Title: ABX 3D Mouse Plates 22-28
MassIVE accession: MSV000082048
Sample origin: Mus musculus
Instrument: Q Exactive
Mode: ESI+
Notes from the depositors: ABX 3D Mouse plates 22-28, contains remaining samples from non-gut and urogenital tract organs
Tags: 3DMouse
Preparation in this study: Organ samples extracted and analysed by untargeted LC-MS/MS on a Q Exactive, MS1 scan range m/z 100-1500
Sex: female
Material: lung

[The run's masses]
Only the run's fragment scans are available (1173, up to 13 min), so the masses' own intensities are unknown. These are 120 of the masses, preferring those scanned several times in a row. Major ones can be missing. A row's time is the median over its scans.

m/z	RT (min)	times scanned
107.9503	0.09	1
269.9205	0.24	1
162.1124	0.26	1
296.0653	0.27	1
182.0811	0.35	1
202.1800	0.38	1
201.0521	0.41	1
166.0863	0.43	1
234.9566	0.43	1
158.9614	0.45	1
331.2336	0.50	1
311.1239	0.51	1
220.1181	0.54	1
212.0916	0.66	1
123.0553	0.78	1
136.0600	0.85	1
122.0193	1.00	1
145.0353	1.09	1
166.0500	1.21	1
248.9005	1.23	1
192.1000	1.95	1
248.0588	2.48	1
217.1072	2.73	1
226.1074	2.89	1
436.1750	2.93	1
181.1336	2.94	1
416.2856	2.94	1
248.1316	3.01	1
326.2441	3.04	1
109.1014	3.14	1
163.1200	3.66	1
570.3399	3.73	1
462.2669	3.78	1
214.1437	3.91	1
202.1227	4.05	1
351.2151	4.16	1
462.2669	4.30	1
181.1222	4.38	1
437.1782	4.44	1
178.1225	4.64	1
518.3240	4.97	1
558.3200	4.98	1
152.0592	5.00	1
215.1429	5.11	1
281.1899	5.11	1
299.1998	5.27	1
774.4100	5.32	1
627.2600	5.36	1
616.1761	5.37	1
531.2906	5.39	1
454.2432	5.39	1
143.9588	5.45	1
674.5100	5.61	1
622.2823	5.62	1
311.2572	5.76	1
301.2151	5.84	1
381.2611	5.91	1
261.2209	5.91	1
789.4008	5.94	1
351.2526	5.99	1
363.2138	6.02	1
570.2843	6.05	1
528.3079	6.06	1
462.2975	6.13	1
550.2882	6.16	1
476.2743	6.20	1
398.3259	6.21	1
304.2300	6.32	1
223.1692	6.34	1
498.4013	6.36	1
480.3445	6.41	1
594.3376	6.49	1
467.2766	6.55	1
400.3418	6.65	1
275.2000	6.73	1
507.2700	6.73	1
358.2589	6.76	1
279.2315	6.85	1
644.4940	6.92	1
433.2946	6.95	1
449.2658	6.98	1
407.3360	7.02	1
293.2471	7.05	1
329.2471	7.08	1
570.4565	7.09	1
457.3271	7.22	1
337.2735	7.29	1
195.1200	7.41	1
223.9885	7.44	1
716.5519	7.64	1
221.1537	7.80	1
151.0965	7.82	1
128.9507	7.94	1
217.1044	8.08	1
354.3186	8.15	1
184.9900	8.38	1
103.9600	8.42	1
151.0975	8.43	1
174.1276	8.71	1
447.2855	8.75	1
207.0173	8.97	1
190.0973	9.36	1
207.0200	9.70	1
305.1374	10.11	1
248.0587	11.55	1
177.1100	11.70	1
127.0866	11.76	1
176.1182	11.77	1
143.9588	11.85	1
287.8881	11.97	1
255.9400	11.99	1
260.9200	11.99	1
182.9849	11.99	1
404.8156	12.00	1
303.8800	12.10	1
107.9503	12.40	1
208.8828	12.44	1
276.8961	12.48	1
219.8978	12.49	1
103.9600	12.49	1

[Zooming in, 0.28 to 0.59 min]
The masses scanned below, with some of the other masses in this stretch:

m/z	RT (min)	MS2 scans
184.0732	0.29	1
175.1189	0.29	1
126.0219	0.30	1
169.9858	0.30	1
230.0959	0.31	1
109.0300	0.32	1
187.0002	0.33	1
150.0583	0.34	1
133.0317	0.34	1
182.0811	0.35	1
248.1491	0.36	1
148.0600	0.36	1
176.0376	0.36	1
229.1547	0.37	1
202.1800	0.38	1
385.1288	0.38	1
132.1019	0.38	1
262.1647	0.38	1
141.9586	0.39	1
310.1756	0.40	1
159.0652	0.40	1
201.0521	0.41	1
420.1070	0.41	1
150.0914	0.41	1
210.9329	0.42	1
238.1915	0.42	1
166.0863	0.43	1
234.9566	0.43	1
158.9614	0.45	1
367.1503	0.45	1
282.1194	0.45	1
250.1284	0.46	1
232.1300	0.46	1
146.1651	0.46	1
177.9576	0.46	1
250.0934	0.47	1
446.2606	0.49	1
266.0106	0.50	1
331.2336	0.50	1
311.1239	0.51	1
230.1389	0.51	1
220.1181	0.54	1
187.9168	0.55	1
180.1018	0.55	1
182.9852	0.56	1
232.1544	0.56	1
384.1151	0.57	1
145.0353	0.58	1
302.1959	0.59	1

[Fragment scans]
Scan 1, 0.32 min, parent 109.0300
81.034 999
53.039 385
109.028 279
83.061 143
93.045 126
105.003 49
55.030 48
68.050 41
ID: Low-mass fragments fit 81.034 C5H5O+, 53.039 C4H5+.

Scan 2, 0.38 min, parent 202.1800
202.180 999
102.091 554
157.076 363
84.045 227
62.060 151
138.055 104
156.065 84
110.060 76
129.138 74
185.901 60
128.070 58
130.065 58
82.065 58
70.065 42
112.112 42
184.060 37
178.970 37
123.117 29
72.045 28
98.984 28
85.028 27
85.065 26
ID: Tentatively 4-Hydroxy-1-(2-hydroxyethyl)-2,2,6,6-tetramethylpiperidine, CC1(C)CC(O)CC(C)(C)N1CCO (C11H23NO2, [M+H]+).
Possible structures for C11H23NO2 [M+H]+ (probability):
4-Hydroxy-1-(2-hydroxyethyl)-2,2,6,6-tetramethylpiperidine, CC1(C)CC(O)CC(C)(C)N1CCO (0.61)
1-(2-hydroxyethyl)-2,2,5,5-tetramethylpiperidin-4-ol, CC1(C)CN(CCO)C(C)(C)CC1O (0.08)
1-hydroxy-2,2,6-trimethyl-6-propylpiperidin-4-ol, CCCC1(C)CC(O)CC(C)(C)N1O (0.08)
1-(2-hydroxyethyl)-2,2,5,6-tetramethylpiperidin-4-ol, CC1C(O)CC(C)(C)N(CCO)C1C (0.04)
1-(methoxymethyl)-2,2,6,6-tetramethylpiperidin-4-ol, COCN1C(C)(C)CC(O)CC1(C)C (0.03)
none of these (0.16)
Fragment ions:
202.180 C11H24NO2+ (precursor)
123.117 C9H15+
112.112 C7H14N+ loss of C4H10O2
102.091 C5H12NO+
85.065 C5H9O+
85.028 C4H5O2+
84.045 C4H6NO+
82.065 C5H8N+
72.045 C3H6NO+
70.065 C4H8N+
62.060 C2H8NO+

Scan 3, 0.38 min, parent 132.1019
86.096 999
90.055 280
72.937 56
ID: Tentatively Leucine, CC(C)CC(N)C(=O)O or a related isomer (C6H13NO2, [M+H]+).
Fragment ions:
90.055 C3H8NO2+ loss of C3H6
86.096 C5H12N+ loss of CH2O2

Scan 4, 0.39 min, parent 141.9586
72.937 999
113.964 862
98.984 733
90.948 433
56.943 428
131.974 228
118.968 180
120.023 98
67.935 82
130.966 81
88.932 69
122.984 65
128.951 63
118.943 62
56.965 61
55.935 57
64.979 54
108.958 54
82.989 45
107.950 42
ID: Likely inorganic or metal-containing ion.

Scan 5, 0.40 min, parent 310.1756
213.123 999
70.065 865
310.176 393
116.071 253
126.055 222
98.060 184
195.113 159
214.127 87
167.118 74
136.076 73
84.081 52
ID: Likely Pro-Pro-Pro, O=C(O)C1CCCN1C(=O)C1CCCN1C(=O)C1CCCN1 or a close isomer (C15H23N3O4, [M+H]+).
Fragment ions:
310.176 C15H24N3O4+ (precursor)
213.123 C10H17N2O3+ loss of C5H7NO
195.113 C10H15N2O2+
167.118 C9H15N2O+
136.076 C8H10NO+
126.055 C6H8NO2+
116.071 C5H10NO2+
98.060 C5H8NO+
84.081 C5H10N+
70.065 C4H8N+

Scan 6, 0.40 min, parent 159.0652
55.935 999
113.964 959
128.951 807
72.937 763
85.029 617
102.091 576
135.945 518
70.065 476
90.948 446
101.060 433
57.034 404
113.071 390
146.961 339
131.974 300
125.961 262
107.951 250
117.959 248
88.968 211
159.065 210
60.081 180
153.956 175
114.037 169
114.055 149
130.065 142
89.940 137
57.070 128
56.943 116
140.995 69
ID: Low-mass fragments fit 114.055 C5H8NO2+, 113.071 C5H9N2O+, 101.060 C5H9O2+, 85.029 C4H5O2+, 57.070 C4H9+, 57.034 C3H5O+. Often a marker: 85.029 (the acylcarnitine marker); isomers are possible.

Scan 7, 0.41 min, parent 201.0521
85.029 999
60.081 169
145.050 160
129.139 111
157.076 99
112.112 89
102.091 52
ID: Ion formula probably C10H10NaO3+. This ion alone may not settle the call.
Fragment ions:
85.029 C4H5O2+

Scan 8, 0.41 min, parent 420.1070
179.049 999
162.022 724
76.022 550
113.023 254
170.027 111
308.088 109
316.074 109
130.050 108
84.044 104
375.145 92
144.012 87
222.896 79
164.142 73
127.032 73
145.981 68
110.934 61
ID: C15H22N3O9S+; most likely C15H21N3O9S as [M+H]+. No structure assigned.
Fragment ions:
308.088 C13H14N3O6+
170.027 C7H8NO2S+
162.022 C5H8NO3S+
144.012 C5H6NO2S+
130.050 C5H8NO3+
127.032 C5H7N2S+
113.023 C5H5O3+
84.044 C4H6NO+
76.022 C2H6NS+

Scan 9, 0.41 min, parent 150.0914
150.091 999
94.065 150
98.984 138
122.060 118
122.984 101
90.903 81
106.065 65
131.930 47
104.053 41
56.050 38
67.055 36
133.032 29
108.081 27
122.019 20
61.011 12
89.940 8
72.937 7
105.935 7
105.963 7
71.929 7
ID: Composition C9H12NO+; not identified further.

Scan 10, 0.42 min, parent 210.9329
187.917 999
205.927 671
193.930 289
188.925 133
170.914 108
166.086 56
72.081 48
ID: Likely inorganic or metal-containing ion.

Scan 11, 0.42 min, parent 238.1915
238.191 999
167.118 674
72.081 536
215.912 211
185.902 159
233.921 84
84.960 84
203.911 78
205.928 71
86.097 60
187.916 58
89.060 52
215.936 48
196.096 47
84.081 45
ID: Low-mass fragments fit 167.118 C9H15N2O+, 86.097 C5H12N+, 84.081 C5H10N+, 72.081 C4H10N+.

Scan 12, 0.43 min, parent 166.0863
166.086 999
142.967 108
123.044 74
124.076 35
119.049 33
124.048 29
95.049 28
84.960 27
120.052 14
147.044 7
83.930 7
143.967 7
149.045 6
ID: C9H12NO2+; most likely C9H11NO2 as [M+H]+. No structure assigned.

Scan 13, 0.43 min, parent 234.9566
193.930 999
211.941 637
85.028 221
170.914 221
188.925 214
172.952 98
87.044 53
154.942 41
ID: Likely inorganic or metal-containing ion.

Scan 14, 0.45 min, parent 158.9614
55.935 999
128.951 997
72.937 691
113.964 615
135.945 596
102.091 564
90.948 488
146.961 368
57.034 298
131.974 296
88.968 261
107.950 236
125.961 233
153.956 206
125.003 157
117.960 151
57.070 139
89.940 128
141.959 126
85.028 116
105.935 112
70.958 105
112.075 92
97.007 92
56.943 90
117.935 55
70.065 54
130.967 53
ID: Likely salt cluster ion.

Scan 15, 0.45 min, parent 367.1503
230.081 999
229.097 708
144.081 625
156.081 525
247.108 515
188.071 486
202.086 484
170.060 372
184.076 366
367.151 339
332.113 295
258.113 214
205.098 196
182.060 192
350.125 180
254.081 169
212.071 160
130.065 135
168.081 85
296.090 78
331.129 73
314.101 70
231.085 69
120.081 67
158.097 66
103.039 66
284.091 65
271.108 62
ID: Losses from the precursor: NH3 to 350.125, H2O + NH3 to 332.113, C6H10O5 to 205.098. Candidate ion formulas, none certain: C17H23N2O7+, score 0.81. Top candidate: [M+H]+ of C17H22N2O7. If C17H23N2O7+: fragment formulas: 350.125 C17H20NO7+, 332.113 C17H18NO6+, 331.129 C17H19N2O5+, 314.101 C17H16NO5+, 296.090 C17H14NO4+, 284.091 C16H14NO4+, 271.108 C15H15N2O3+, 258.113 C15H16NO3+, 254.081 C15H12NO3+, 247.108 C13H15N2O3+, 230.081 C13H12NO3+, 229.097 C13H13N2O2+, 205.098 C11H13N2O2+, 202.086 C12H12NO2+, 188.071 C11H10NO2+, 184.076 C12H10NO+, 182.060 C12H8NO+, 170.060 C11H8NO+, 168.081 C12H10N+, 158.097 C11H12N+, 156.081 C11H10N+, 144.081 C10H10N+, 130.065 C9H8N+, 120.081 C8H10N+, 103.039 C4H7O3+.

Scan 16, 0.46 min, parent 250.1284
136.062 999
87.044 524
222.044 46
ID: Ion formula probably C10H20NO6+. This ion alone may not settle the call.

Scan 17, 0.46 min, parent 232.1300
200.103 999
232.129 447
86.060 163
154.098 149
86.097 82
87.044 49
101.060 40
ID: Ion formula probably C9H18N3O4+. This scan alone may not settle the call.
Fragment ions:
232.129 C9H18N3O4+ (precursor)
200.103 C8H14N3O3+ loss of CH4O
154.098 C7H12N3O+ loss of C2H6O3
101.060 C5H9O2+
87.044 C4H7O2+
86.097 C5H12N+
86.060 C4H8NO+

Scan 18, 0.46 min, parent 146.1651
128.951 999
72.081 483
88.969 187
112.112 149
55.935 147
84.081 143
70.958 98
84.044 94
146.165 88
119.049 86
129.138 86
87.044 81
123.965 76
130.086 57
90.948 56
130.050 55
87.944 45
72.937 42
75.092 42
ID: Composition C7H20N3+; not identified further. Some main peaks are unassigned, so the spectrum may be mixed.

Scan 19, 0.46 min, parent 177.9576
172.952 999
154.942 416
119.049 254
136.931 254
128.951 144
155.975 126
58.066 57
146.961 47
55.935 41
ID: Likely inorganic or metal-containing ion.

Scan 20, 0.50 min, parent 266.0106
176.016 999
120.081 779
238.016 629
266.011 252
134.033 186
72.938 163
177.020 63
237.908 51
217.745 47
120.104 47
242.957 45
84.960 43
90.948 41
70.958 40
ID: Reads as iron adduct ion (FeC10H12NO4+). This scan alone may not settle the call.

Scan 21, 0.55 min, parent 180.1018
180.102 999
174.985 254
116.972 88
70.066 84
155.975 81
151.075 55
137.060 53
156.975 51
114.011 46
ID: C10H14NO2+; most likely C10H13NO2 as [M+H]+. No structure assigned.

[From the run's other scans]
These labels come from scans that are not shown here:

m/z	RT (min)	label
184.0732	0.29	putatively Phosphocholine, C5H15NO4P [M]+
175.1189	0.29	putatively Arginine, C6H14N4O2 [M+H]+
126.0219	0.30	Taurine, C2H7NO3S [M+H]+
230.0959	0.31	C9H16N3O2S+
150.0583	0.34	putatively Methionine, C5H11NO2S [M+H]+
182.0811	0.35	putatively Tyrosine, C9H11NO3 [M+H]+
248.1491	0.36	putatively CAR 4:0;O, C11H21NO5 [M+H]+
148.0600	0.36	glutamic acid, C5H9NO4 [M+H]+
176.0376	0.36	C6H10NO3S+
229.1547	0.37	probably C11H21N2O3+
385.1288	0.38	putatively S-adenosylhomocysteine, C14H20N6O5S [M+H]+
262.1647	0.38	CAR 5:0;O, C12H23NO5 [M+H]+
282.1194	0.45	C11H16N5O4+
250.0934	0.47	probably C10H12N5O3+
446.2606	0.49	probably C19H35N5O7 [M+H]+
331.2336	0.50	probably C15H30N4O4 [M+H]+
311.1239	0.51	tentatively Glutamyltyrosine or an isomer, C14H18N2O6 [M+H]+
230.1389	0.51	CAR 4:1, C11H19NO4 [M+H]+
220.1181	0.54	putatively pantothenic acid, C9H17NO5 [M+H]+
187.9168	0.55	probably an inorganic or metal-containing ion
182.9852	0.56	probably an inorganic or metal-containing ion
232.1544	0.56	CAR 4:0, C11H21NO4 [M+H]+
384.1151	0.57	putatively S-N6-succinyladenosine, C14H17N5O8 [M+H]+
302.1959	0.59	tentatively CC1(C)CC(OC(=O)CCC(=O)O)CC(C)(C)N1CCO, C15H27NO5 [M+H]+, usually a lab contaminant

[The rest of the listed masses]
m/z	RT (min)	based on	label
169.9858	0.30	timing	probably [M+2Na-H]+ of the molecule that gives 126.0219 (Taurine)
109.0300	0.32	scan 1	unknown
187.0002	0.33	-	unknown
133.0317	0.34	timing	probably [M+H-NH3]+ of the molecule that gives 150.0583 (putatively Methionine)
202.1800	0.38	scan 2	tentatively 4-Hydroxy-1-(2-hydroxyethyl)-2,2,6,6-tetramethylpiperidine, C11H23NO2 [M+H]+, usually a lab contaminant
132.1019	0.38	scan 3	tentatively Leucine or an isomer, C6H13NO2 [M+H]+
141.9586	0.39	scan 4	probably an inorganic or metal-containing ion
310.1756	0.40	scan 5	likely Pro-Pro-Pro or an isomer, C15H23N3O4 [M+H]+
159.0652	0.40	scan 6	unknown
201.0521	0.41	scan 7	tentatively C10H10NaO3+
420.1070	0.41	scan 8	probably C15H21N3O9S [M+H]+
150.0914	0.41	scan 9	probably C9H12NO+
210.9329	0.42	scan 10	probably an inorganic or metal-containing ion
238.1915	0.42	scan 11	unknown
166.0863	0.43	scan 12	probably C9H11NO2 [M+H]+
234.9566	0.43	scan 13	probably an inorganic or metal-containing ion
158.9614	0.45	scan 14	probably a salt cluster ion
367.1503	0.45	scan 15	unknown
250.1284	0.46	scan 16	tentatively C10H20NO6+
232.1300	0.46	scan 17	tentatively C9H18N3O4+
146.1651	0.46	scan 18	probably C7H20N3+ (the spectrum may be mixed)
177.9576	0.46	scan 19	probably an inorganic or metal-containing ion
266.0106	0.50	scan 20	probably an iron adduct ion
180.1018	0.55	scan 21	probably C10H13NO2 [M+H]+
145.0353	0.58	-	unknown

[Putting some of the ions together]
- At 0.30 min, 2 masses probably come from one molecule, Taurine (C2H7NO3S): 126.0219 [M+H]+ and 169.9858 [M+2Na-H]+.
- At 0.34 min, 2 masses probably come from one molecule, putatively Methionine (C5H11NO2S): 150.0583 [M+H]+ and 133.0317 [M+H-NH3]+.